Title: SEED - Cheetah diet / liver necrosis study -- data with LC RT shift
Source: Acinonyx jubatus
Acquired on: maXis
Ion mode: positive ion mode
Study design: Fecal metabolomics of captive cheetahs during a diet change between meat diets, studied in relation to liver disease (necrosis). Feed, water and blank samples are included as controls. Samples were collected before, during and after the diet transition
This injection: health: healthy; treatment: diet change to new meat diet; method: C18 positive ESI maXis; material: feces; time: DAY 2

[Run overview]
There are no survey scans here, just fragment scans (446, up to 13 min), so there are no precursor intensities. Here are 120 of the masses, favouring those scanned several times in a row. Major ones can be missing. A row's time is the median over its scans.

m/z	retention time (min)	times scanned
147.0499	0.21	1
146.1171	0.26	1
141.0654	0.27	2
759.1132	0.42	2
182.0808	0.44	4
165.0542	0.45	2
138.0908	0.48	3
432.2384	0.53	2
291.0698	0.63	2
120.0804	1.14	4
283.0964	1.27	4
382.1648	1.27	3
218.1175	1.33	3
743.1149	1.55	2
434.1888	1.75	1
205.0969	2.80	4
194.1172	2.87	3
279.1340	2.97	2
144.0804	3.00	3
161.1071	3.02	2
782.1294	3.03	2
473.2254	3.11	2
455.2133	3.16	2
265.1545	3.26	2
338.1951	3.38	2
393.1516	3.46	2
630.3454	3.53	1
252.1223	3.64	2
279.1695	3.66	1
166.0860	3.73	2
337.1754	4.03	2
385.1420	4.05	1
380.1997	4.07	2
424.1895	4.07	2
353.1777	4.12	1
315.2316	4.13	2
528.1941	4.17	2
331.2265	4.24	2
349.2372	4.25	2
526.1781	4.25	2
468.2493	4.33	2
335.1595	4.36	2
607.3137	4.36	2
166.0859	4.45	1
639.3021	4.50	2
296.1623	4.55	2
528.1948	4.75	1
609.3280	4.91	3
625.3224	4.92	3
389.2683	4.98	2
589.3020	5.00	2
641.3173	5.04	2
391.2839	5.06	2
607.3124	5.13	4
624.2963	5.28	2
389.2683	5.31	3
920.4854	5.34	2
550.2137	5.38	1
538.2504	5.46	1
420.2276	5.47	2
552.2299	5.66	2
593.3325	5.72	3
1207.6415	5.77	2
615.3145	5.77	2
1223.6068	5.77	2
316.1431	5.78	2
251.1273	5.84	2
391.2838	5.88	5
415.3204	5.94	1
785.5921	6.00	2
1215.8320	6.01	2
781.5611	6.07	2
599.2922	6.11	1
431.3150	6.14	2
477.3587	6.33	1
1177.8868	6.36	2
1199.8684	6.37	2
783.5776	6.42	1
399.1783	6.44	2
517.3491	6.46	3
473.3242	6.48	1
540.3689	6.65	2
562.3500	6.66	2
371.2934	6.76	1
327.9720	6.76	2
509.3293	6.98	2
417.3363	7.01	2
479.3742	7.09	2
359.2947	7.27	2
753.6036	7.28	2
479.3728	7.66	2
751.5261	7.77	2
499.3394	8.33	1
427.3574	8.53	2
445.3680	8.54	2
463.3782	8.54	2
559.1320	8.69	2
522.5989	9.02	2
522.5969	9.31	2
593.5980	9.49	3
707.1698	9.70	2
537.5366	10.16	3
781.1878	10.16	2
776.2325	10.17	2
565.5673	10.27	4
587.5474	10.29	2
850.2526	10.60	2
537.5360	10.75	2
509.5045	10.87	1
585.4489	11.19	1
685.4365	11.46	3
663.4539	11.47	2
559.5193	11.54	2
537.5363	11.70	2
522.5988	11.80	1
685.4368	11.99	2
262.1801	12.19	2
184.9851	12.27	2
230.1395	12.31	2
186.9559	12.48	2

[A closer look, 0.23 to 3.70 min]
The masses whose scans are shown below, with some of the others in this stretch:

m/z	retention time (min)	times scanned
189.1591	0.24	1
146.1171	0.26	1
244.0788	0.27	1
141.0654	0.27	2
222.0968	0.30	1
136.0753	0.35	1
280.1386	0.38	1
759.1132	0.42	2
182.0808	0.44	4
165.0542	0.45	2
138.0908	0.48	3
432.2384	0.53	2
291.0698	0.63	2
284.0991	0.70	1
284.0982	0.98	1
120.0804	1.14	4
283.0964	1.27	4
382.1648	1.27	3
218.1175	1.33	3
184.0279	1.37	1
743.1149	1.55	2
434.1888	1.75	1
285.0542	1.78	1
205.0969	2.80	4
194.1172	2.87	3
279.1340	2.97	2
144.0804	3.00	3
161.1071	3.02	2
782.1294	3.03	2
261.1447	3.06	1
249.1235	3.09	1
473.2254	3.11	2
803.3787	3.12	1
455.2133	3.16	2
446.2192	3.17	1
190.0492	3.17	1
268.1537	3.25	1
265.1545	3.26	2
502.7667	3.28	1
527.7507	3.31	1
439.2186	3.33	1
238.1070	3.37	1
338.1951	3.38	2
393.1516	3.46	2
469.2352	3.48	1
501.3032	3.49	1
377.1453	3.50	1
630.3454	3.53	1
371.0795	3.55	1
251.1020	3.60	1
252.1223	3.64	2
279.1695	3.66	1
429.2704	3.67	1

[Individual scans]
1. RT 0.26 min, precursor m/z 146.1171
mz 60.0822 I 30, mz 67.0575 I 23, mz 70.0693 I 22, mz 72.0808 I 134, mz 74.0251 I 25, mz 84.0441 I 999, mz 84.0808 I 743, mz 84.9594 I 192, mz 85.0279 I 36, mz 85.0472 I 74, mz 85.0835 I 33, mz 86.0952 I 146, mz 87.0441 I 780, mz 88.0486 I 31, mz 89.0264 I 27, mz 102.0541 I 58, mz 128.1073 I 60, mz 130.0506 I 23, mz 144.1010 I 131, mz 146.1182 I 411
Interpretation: Composition C7H16NO2+; not identified further. Estimated probability 1.00.
Annotated peaks: 72.0808: C4H10N+ (C3H6O2 lost) | 84.0441: C4H6NO+ | 84.0808: C5H10N+ (C2H6O2 lost) | 87.0441: C4H7O2+ (C3H9N lost) | 102.0541: C4H8NO2+ (C3H8 lost) | 128.1073: C7H14NO+ (H2O lost) | 146.1182: precursor

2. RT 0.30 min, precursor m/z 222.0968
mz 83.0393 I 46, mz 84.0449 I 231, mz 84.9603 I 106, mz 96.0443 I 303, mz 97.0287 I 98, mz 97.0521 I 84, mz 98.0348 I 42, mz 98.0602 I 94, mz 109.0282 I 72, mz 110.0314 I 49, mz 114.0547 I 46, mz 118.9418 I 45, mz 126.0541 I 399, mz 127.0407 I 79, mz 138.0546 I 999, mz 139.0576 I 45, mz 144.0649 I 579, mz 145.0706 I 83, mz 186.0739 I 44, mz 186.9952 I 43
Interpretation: Ion C8H16NO6+, likely [M+H]+ of C8H15NO6; structure open. Estimated probability 0.96. Class: Organooxygen compounds.
Annotated peaks: 84.0449: C4H6NO+ (C4H10O5 lost) | 96.0443: C5H6NO+ | 97.0287: C5H5O2+ | 98.0602: C5H8NO+ (C3H8O5 lost) | 109.0282: C6H5O2+ | 114.0547: C5H8NO2+ (C3H8O4 lost) | 126.0541: C6H8NO2+ | 138.0546: C7H8NO2+ | 144.0649: C6H10NO3+ (C2H6O3 lost)
Chance of each structure for C8H15NO6 [M+H]+: N-acetylglucosamine, CC(=O)NC1C(O)OC(CO)C(O)C1O: 0.37 | N-Acetyl-D-Mannosamine, CC(=O)NC(C=O)C(O)C(O)C(O)CO: 0.11 | CC(=O)NC(C(=O)C(O)CO)C(O)CO: 0.04 | not listed: 0.48

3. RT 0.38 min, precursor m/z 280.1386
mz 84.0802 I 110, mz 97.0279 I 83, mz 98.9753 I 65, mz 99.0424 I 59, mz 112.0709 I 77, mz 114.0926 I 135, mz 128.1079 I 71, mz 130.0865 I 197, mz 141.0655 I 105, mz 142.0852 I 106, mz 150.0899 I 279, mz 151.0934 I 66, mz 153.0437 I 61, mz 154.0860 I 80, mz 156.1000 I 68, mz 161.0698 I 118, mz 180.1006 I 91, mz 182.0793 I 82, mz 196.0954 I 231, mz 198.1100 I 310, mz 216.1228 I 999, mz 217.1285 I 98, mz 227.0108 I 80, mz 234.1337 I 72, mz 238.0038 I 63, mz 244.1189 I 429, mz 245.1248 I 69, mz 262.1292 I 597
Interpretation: Ion C11H22NO7+, likely [M+H]+ of C11H21NO7; structure open. Estimated probability 0.95. Class: Carboxylic acids and derivatives.
Annotated peaks: 84.0802: C5H10N+ (C6H12O7 lost) | 97.0279: C5H5O2+ | 130.0865: C6H12NO2+ (C5H10O5 lost) | 142.0852: C7H12NO2+ (C4H10O5 lost) | 150.0899: C9H12NO+ | 154.0860: C8H12NO2+ | 180.1006: C10H14NO2+ | 196.0954: C10H14NO3+ | 216.1228: C10H18NO4+ (CH2O2 + H2O lost) | 234.1337: C10H20NO5+ (CH2O2 lost) | 262.1292: C11H20NO6+ (H2O lost)
Chance of each structure for C11H21NO7 [M+H]+: CC(C)C(NCC(=O)C(O)C(O)C(O)CO)C(=O)O: 0.22 | N-(1-Deoxy-1-fructosyl)valine, CC(C)C(NCC1(O)OC(CO)C(O)C1O)C(=O)O: 0.20 | N-(1-deoxy-fructopyranos-1-yl)-valine betaine, CC(C)C(NCC1(O)OCC(O)C(O)C1O)C(=O)O: 0.19 | CC(C)C(NC(C=O)C(O)C(O)C(O)CO)C(=O)O: 0.08 | not listed: 0.31

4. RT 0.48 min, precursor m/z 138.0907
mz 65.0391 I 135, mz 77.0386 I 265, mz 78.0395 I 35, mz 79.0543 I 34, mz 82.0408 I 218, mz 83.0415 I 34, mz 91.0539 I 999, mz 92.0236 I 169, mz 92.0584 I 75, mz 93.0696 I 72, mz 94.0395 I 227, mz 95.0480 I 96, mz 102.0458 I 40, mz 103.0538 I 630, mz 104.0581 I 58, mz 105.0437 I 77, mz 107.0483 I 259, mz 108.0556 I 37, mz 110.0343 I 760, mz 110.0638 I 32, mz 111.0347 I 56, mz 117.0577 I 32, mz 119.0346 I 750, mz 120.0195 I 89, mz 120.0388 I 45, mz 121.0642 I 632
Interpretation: Composition C8H12NO+; not identified further. Estimated probability 1.00.
Annotated peaks: 65.0391: C5H5+ (C3H7NO lost) | 77.0386: C6H5+ (C2H7NO lost) | 91.0539: C7H7+ (CH5NO lost) | 93.0696: C7H9+ (CH3NO lost) | 95.0480: C6H7O+ (C2H5N lost) | 103.0538: C8H7+ (H2O + NH3 lost) | 107.0483: C7H7O+ (CH5N lost) | 121.0642: C8H9O+ (NH3 lost)

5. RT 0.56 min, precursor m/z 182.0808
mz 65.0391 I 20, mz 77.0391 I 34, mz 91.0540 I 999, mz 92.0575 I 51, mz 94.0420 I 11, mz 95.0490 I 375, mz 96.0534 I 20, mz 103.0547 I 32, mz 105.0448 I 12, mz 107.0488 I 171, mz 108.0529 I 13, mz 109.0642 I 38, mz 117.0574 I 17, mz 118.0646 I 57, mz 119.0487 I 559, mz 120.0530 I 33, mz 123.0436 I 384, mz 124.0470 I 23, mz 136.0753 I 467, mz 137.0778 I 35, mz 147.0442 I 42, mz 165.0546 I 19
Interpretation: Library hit: Tyrosine; C9H11NO3; [M+H]+; NC(Cc1ccc(O)cc1)C(=O)O. A positional isomer or stereoisomer could give the same spectrum. Compound class: Organic acids and derivatives > Carboxylic acids and derivatives.
Annotated peaks: 65.0391: C5H5+ (C4H7NO3 lost) | 77.0391: C6H5+ phenyl | 91.0540: C7H7+ benzyl/tropylium | 95.0490: C6H7O+ (*c1ccc(O)cc1) | 103.0547: C8H7+ (CH5NO3 lost) | 107.0488: C7H7O+ hydroxybenzyl | 109.0642: C7H9O+ (*Cc1ccc(O)cc1) | 118.0646: C8H8N+ (CH2O2 + H2O lost) | 119.0487: C8H7O+ (CH5NO2 lost) | 123.0436: C7H7O2+ (C2H5NO lost) | 136.0753: C8H10NO+ tyrosine immonium | 147.0442: C9H7O2+ (H2O + NH3 lost) | 165.0546: C9H9O3+ (NH3 lost)

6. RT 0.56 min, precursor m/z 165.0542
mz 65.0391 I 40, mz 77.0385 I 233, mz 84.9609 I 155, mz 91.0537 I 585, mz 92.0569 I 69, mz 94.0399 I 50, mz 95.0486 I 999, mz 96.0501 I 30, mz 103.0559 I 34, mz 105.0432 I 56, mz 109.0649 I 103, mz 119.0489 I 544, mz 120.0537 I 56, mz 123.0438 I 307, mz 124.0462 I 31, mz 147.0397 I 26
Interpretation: Elutes with scan 5, and together they fit one molecule, C9H11NO3, as [M+H]+ there and [M+H-NH3]+ here. So this ion is probably C9H9O3+.
Annotated peaks: 77.0385: C6H5+ (C3H4O3 lost) | 91.0537: C7H7+ (C2H2O3 lost) | 95.0486: C6H7O+ (C3H2O2 lost) | 109.0649: C7H9O+ (C2O2 lost) | 119.0489: C8H7O+ (CH2O2 lost) | 123.0438: C7H7O2+ (C2H2O lost)

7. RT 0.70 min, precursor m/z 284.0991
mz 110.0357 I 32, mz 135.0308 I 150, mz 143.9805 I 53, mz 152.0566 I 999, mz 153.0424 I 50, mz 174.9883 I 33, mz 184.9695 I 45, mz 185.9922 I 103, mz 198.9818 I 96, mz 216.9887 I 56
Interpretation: Ion C10H14N5O5+, likely [M+H]+ of C10H13N5O5; structure open. Estimated probability 0.97. Class: Purine nucleosides.
Annotated peaks: 135.0308: C7H5NO2+• | 152.0566: C5H6N5O+ (C5H8O4 lost)
Chance of each structure for C10H13N5O5 [M+H]+: Guanosine, Nc1nc2c(ncn2C2OC(CO)C(O)C2O)c(=O)[nH]1: 0.42 | not listed: 0.58

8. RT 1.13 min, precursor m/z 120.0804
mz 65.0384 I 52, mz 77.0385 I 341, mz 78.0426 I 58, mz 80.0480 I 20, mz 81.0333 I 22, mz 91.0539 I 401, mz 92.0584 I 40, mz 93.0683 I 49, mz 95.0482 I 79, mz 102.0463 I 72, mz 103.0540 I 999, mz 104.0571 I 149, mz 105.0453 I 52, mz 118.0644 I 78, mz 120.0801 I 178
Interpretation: Composition C8H10N+; not identified further. Estimated probability 1.00.
Annotated peaks: 65.0384: C5H5+ (C3H5N lost) | 77.0385: C6H5+ (C2H5N lost) | 91.0539: C7H7+ (CH3N lost) | 103.0540: C8H7+ (NH3 lost) | 120.0801: precursor

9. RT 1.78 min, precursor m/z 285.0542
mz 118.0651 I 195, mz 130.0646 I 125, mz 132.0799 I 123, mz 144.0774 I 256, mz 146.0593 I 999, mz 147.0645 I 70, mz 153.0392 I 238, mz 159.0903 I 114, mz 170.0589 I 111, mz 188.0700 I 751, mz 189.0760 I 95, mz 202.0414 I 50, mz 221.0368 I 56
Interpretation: Likely 3-(1H-indol-3-yl)-2-(sulfoamino)propanoic acid, O=C(O)C(Cc1c[nH]c2ccccc12)NS(=O)(=O)O (C11H12N2O5S, [M+H]+). Estimated probability 0.71.
Annotated peaks: 118.0651: C8H8N+ (*c1c[nH]c2ccccc12) | 130.0646: C9H8N+ indolylmethyl (quinolinium) | 132.0799: C9H10N+ (*Cc1c[nH]c2ccccc12) | 146.0593: C9H8NO+ (C2H5NO4S lost) | 159.0903: C10H11N2+ tryptophan immonium | 188.0700: C11H10NO2+ (*C(Cc1c[nH]c2ccccc12)C(=O)O) | 221.0368: C10H9N2O2S+ (CH2O2 + H2O lost)
Chance of each structure for C11H12N2O5S [M+H]+: 3-(1H-indol-3-yl)-2-(sulfoamino)propanoic acid, O=C(O)C(Cc1c[nH]c2ccccc12)NS(=O)(=O)O: 0.71 | not listed: 0.29

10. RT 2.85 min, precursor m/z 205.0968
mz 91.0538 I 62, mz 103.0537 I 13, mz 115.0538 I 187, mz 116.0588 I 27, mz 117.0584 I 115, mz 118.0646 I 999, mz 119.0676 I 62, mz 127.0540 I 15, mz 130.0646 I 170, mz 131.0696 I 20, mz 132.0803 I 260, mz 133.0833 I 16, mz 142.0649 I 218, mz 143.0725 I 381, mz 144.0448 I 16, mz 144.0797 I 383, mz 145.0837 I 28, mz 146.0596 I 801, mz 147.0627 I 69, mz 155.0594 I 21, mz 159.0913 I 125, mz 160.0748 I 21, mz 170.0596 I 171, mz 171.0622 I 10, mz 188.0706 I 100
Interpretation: [M+H]+ of Tryptophan (C11H12N2O2); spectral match. c1cccc2[nH]cc(CC(N)C(=O)O)c12. Belongs to Organoheterocyclic compounds > Indoles and derivatives.
Annotated peaks: 91.0538: C7H7+ (C4H6N2O2 lost) | 115.0538: C9H7+ (C2H6N2O2 lost) | 118.0646: C8H8N+ (*c1c[nH]c2ccccc12) | 127.0540: C10H7+ (CH6N2O2 lost) | 130.0646: C9H8N+ indolylmethyl (quinolinium) | 132.0803: C9H10N+ (*Cc1c[nH]c2ccccc12) | 142.0649: C10H8N+ (CH5NO2 lost) | 143.0725: C10H9N+• | 144.0797: C10H10N+ (CH3NO2 lost) | 146.0596: C9H8NO+ (C2H5NO lost) | 159.0913: C10H11N2+ tryptophan immonium | 170.0596: C11H8NO+ (H2O + NH3 lost) | 188.0706: C11H10NO2+ (NH3 lost)

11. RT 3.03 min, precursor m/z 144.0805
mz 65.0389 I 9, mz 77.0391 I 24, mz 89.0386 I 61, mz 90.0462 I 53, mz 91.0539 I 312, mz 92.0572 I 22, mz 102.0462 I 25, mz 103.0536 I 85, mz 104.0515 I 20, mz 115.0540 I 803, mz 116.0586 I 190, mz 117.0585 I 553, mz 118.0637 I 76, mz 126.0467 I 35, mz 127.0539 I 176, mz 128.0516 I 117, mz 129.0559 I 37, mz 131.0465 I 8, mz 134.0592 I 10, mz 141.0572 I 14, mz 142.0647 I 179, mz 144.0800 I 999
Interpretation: Composition C10H10N+; not identified further. Estimated probability 1.00. Class: Indoles and derivatives.
Annotated peaks: 89.0386: C7H5+ (C3H5N lost) | 91.0539: C7H7+ (C3H3N lost) | 103.0536: C8H7+ (C2H3N lost) | 115.0540: C9H7+ (CH3N lost) | 127.0539: C10H7+ (NH3 lost) | 144.0800: precursor

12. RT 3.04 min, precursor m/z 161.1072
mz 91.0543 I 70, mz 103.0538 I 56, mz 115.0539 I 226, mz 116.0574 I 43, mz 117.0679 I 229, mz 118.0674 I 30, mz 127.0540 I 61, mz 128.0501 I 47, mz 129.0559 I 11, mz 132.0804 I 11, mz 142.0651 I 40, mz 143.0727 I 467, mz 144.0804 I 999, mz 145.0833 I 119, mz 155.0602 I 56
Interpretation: Likely Tryptamine, NCCc1c[nH]c2ccccc12 (C10H12N2, [M+H]+). Estimated probability 0.83. Class: Indoles and derivatives.
Annotated peaks: 91.0543: C7H7+ (C3H6N2 lost) | 103.0538: C8H7+ (C2H6N2 lost) | 115.0539: C9H7+ (CH6N2 lost) | 143.0727: C10H9N+• | 144.0804: C10H10N+ (NH3 lost)
Chance of each structure for C10H12N2 [M+H]+: Tryptamine, NCCc1c[nH]c2ccccc12: 0.83 | not listed: 0.17

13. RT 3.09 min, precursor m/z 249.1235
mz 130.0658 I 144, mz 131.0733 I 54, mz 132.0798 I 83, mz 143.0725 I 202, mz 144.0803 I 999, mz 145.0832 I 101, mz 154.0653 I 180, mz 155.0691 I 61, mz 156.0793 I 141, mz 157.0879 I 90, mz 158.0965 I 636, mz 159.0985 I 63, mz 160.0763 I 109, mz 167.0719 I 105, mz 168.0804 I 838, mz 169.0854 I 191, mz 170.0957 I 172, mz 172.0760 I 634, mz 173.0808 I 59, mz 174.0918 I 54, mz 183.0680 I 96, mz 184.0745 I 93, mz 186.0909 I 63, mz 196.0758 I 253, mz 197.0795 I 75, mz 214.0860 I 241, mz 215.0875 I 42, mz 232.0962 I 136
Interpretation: Ion C13H17N2O3+, likely [M+H]+ of C13H16N2O3; structure open. Estimated probability 0.82.
Annotated peaks: 132.0798: C9H10N+ (C4H7NO3 lost) | 143.0725: C10H9N+• | 144.0803: C10H10N+ (C3H7NO3 lost) | 154.0653: C11H8N+ | 158.0965: C11H12N+ (C2H5NO3 lost) | 167.0719: C12H9N+• | 168.0804: C12H10N+ | 170.0957: C12H12N+ (CH5NO3 lost) | 172.0760: C11H10NO+ (C2H7NO2 lost) | 174.0918: C11H12NO+ (C2H5NO2 lost) | 186.0909: C12H12NO+ (CH5NO2 lost) | 196.0758: C13H10NO+ (2 H2O + NH3 lost) | 214.0860: C13H12NO2+ (H2O + NH3 lost) | 232.0962: C13H14NO3+ (NH3 lost)
Chance of each structure for C13H16N2O3 [M+H]+: 2-amino-3-[2-(2-hydroxyethyl)-1H-indol-3-yl]propanoic acid, NC(Cc1c(CCO)[nH]c2ccccc12)C(=O)O: 0.26 | NC(CC12COCC1Nc1ccccc12)C(=O)O: 0.06 | NC(CC12CCOC1Nc1ccccc12)C(=O)O: 0.04 | NC(CC12OCCC1Nc1ccccc12)C(=O)O: 0.04 | not listed: 0.60

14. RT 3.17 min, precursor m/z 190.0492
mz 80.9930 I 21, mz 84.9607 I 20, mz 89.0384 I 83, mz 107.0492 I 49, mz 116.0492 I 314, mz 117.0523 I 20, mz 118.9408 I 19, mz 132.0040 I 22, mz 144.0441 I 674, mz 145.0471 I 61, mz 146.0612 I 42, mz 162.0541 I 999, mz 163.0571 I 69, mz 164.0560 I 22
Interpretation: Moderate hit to Kynurenic acid, c12ccccc1c(O)cc(C(=O)O)n2; C10H7NO3 as [M+H]+. The formula is firmer than the structure. Ambiguous: 1-oxo-1,2-dihydroisoquinoline-3-carboxylic acid (O=C(O)c1cc2ccccc2c(=O)[nH]1) fits too. Class: Organoheterocyclic compounds / Quinolines and derivatives.
Annotated peaks: 89.0384: C7H5+ (C3H3NO3 lost) | 116.0492: C8H6N+ (C2H2O3 lost) | 144.0441: C9H6NO+ (CH2O2 lost) | 162.0541: C9H8NO2+ (CO lost)

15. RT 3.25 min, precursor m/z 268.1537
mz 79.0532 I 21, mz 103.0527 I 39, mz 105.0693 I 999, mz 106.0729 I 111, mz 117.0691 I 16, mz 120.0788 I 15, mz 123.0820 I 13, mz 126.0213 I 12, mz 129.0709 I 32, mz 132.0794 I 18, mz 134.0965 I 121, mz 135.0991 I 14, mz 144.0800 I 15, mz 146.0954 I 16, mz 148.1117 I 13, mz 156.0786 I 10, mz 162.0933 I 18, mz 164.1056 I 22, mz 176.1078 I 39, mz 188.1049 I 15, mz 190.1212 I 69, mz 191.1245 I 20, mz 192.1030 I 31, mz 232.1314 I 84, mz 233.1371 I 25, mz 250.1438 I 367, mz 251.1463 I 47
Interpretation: Ion C14H22NO4+, likely [M+H]+ of C14H21NO4; structure open. Estimated probability 0.93.
Annotated peaks: 105.0693: C8H9+ (C6H13NO4 lost) | 134.0965: C9H12N+ (C5H10O4 lost) | 190.1212: C12H16NO+ (C2H6O3 lost) | 232.1314: C14H18NO2+ (2 H2O lost) | 250.1438: C14H20NO3+ (H2O lost)
Chance of each structure for C14H21NO4 [M+H]+: CC1OC(O)C(NCCc2ccccc2)C(O)C1O (in silico): 0.11 | 2-methyl-6-(2-phenylethylamino)oxane-3,4,5-triol, CC1OC(NCCc2ccccc2)C(O)C(O)C1O: 0.05 | not listed: 0.84

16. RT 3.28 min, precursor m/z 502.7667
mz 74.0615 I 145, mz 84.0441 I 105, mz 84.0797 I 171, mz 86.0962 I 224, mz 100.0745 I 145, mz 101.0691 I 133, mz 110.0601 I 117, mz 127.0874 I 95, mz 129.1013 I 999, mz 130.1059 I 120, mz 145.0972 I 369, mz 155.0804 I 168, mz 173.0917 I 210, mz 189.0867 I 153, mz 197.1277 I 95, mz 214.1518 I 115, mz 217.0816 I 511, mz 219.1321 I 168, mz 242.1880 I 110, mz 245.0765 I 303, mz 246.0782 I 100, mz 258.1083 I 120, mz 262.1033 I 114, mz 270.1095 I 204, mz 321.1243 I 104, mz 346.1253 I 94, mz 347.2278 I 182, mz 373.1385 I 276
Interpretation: Low-mass fragments fit 173.0917 C7H13N2O3+, 110.0601 C6H8NO+, 86.0962 C5H12N+, 84.0797 C5H10N+, 84.0441 C4H6NO+. Commonly read as 86.0962 (leucine or isoleucine immonium), 84.0797 (lysine or pipecolate immonium), though other structures fit.

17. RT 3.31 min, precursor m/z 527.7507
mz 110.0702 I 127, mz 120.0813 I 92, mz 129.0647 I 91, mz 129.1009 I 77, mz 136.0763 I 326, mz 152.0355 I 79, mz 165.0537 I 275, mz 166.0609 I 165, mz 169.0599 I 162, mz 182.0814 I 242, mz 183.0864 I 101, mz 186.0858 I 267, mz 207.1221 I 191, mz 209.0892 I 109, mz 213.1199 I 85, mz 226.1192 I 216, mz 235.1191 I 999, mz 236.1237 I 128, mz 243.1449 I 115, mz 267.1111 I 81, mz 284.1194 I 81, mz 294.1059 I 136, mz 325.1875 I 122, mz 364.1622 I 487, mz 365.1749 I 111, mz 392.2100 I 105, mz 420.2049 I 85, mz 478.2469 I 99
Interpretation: Low-mass fragments fit 169.0599 C7H9N2O3+, 129.0647 C5H9N2O2+, 110.0702 C5H8N3+.

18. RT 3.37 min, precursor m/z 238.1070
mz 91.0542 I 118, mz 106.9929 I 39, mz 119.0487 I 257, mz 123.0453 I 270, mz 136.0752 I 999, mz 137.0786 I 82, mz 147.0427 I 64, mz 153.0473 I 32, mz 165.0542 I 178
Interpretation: Ion C12H16NO4+, likely [M+H]+ of C12H15NO4; structure open. Estimated probability 0.99. Class: Carboxylic acids and derivatives.
Annotated peaks: 91.0542: C7H7+ (C5H9NO4 lost) | 119.0487: C8H7O+ (C4H9NO3 lost) | 136.0752: C8H10NO+ (C4H6O3 lost) | 147.0427: C9H7O2+ (C3H9NO2 lost) | 165.0542: C9H9O3+ (C3H7NO lost)

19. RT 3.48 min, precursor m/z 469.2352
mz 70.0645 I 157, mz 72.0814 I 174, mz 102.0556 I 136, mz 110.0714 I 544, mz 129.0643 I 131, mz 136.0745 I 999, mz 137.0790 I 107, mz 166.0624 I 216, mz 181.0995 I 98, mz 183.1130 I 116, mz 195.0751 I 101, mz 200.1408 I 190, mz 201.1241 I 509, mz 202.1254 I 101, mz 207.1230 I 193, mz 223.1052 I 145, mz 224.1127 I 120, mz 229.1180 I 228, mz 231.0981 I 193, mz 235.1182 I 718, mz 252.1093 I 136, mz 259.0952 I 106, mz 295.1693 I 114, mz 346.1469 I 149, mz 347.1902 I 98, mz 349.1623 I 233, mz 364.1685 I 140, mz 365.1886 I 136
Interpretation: Low-mass fragments fit 72.0814 C4H10N+, 70.0645 C4H8N+. Commonly read as 70.0645 (proline immonium), though other structures fit.

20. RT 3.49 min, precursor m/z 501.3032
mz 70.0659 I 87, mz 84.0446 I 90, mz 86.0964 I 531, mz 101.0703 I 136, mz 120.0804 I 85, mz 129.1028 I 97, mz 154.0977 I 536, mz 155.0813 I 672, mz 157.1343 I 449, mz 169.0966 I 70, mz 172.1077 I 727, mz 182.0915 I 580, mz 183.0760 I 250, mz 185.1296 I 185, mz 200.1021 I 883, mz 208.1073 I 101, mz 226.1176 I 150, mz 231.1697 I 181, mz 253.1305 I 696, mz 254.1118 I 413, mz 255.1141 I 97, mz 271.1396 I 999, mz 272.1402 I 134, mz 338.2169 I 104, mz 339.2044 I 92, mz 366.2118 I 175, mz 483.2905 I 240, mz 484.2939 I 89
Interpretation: Ion C22H41N6O7+, likely [M+H]+ of C22H40N6O7; structure open. Estimated probability 0.95.
Annotated peaks: 84.0446: C4H6NO+ | 86.0964: C5H12N+ | 101.0703: C4H9N2O+ | 120.0804: C8H10N+ | 129.1028: C6H13N2O+ | 154.0977: C7H12N3O+ | 155.0813: C7H11N2O2+ | 169.0966: C8H13N2O2+ | 172.1077: C7H14N3O2+ | 182.0915: C8H12N3O2+ | 183.0760: C8H11N2O3+ | 200.1021: C8H14N3O3+ | 208.1073: C10H14N3O2+ | 226.1176: C10H16N3O3+ | 231.1697: C11H23N2O3+ | 254.1118: C11H16N3O4+ | 271.1396: C11H19N4O4+ | 366.2118: C17H28N5O4+ (C5H13NO3 lost) | 483.2905: C22H39N6O6+ (H2O lost)

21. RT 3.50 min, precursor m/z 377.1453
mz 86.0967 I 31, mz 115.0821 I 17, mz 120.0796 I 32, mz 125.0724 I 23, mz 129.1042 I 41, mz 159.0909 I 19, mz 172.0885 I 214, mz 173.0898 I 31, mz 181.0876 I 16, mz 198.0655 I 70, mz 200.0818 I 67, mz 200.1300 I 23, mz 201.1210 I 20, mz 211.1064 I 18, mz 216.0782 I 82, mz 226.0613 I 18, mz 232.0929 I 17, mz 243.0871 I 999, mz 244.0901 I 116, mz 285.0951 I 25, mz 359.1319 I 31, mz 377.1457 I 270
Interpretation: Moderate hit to Riboflavin, n1(CC(O)C(O)C(O)CO)c2nc(=O)[nH]c(=O)c-2nc2cc(C)c(C)cc21; C17H20N4O6 as [M+H]+. The formula is firmer than the structure. Belongs to Pteridines and derivatives.
Annotated peaks: 172.0885: C12H12O+• | 198.0655: C11H8N3O+ (C6H13NO5 lost) | 200.0818: C11H10N3O+ (C6H11NO5 lost) | 226.0613: C12H8N3O2+ (C5H13NO4 lost) | 243.0871: C12H11N4O2+ (C5H10O4 lost) | 377.1457: precursor

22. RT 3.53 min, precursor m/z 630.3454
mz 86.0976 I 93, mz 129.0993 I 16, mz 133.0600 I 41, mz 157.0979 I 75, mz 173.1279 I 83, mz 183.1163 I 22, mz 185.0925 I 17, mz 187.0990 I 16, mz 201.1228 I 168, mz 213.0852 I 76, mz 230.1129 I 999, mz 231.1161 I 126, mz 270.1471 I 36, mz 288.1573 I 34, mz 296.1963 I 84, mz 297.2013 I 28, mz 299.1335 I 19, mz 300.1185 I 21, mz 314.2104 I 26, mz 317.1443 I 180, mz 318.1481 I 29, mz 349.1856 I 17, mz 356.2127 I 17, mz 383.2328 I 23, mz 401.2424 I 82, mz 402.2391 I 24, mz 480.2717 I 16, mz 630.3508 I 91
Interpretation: Ion C27H48N7O10+, likely [M+H]+ of C27H47N7O10; structure open. Estimated probability 0.96. Class: Polypeptides.
Annotated peaks: 133.0600: C4H9N2O3+ | 173.1279: C8H17N2O2+ | 201.1228: C9H17N2O3+ | 230.1129: C9H16N3O4+ | 296.1963: C15H26N3O3+ | 401.2424: C23H33N2O4+ | 630.3508: precursor

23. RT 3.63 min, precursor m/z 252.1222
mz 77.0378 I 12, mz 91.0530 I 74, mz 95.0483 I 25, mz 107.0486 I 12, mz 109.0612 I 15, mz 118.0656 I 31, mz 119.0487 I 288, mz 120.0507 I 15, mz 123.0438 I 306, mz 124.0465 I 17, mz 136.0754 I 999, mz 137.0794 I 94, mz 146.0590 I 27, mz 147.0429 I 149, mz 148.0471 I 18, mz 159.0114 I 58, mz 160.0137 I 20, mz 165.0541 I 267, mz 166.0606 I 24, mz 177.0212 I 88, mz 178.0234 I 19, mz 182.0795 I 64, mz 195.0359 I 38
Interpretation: Tyr-C4:0, C13H17NO4, [M+H]+, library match (level 2). SMILES C(=O)(CCC)NC(Cc1ccc(O)cc1)C(=O)O.
Annotated peaks: 91.0530: C7H7+ benzyl/tropylium | 95.0483: C6H7O+ (*c1ccc(O)cc1) | 107.0486: C7H7O+ hydroxybenzyl | 118.0656: C8H8N+ (C5H10O4 lost) | 119.0487: C8H7O+ (C5H11NO3 lost) | 123.0438: C7H7O2+ (C6H11NO2 lost) | 136.0754: C8H10NO+ tyrosine immonium | 147.0429: C9H7O2+ (C4H11NO2 lost) | 165.0541: C9H9O3+ (*C(Cc1ccc(O)cc1)C(=O)O)

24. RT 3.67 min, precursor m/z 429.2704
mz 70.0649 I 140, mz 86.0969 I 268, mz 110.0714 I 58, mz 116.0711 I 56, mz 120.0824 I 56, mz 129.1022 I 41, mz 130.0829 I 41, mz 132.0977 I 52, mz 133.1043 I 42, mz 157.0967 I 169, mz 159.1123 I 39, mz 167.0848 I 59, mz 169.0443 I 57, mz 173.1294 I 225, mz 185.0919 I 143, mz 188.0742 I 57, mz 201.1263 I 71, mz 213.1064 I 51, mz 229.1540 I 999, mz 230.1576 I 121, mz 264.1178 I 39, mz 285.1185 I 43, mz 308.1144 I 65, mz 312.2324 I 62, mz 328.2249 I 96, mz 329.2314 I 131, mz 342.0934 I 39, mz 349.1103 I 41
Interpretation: Ion C20H37N4O6+, likely [M+H]+ of C20H36N4O6; structure open. Estimated probability 0.97.
Annotated peaks: 70.0649: C4H8N+ | 86.0969: C5H12N+ | 110.0714: C5H8N3+ | 116.0711: C5H10NO2+ | 129.1022: C6H13N2O+ | 157.0967: C7H13N2O2+ | 167.0848: C13H11+ | 169.0443: C3H9N2O6+ | 185.0919: C8H13N2O3+ | 201.1263: C14H17O+ | 213.1064: C6H17N2O6+ | 229.1540: C11H21N2O3+ | 285.1185: C11H17N4O5+ (C9H20O lost)

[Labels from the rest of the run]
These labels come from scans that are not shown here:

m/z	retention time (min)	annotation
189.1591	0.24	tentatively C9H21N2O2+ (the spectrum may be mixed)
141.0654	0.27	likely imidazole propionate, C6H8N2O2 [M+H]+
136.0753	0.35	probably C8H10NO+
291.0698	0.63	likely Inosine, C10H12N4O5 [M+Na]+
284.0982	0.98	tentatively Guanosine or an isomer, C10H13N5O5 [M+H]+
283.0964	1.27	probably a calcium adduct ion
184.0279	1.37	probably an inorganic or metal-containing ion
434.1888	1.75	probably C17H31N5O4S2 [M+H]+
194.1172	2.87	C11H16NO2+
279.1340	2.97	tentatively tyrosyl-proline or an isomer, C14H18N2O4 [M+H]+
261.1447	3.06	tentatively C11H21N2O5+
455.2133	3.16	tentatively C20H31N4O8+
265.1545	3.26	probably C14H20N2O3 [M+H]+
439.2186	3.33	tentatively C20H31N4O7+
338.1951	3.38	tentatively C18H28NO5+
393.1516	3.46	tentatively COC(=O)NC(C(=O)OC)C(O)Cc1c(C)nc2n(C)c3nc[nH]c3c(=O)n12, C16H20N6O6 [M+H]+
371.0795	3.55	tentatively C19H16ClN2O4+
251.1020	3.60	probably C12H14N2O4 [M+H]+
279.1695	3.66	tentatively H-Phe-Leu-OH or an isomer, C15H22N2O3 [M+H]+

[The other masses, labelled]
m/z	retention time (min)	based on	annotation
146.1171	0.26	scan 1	C7H16NO2+
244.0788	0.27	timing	probably [M+Na]+ of the molecule that gives 222.0968 (C8H15NO6)
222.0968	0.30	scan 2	probably C8H15NO6 [M+H]+
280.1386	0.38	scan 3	probably C11H21NO7 [M+H]+
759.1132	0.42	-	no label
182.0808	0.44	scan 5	putatively Tyrosine, C9H11NO3 [M+H]+
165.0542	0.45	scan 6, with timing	probably [M+H-NH3]+ of the molecule that gives 182.0808 (putatively Tyrosine)
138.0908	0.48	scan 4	C8H12NO+
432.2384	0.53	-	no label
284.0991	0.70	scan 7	probably C10H13N5O5 [M+H]+
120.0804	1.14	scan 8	C8H10N+
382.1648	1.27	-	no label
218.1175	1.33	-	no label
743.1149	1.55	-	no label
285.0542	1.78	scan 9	likely 3-(1H-indol-3-yl)-2-(sulfoamino)propanoic acid, C11H12N2O5S [M+H]+
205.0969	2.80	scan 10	putatively Tryptophan, C11H12N2O2 [M+H]+
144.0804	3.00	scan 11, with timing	probably [M+H-NH3]+ of the molecule that gives 161.1071 (likely Tryptamine)
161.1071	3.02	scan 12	likely Tryptamine, C10H12N2 [M+H]+
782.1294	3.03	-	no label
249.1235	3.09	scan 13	probably C13H16N2O3 [M+H]+
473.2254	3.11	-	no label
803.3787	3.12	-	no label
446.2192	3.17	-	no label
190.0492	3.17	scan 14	tentatively Kynurenic acid or an isomer, C10H7NO3 [M+H]+
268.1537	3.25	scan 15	probably C14H21NO4 [M+H]+
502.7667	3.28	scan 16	no label
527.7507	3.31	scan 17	no label
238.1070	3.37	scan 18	probably C12H15NO4 [M+H]+
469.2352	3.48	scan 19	no label
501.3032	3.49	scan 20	probably C22H40N6O7 [M+H]+
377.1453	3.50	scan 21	tentatively Riboflavin or an isomer, C17H20N4O6 [M+H]+
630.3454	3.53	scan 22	probably C27H47N7O10 [M+H]+
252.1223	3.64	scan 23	putatively Tyr-C4:0, C13H17NO4 [M+H]+
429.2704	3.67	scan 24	probably C20H36N4O6 [M+H]+

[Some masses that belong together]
- At 0.30 min, 2 masses probably come from one molecule, C8H15NO6: 222.0968 [M+H]+ and 244.0788 [M+Na]+.
- At 0.44 min, 2 masses probably come from one molecule, putatively Tyrosine (C9H11NO3): 182.0808 [M+H]+ and 165.0542 [M+H-NH3]+.
- At 3.02 min, 2 masses probably come from one molecule, likely Tryptamine (C10H12N2): 161.1071 [M+H]+ and 144.0804 [M+H-NH3]+.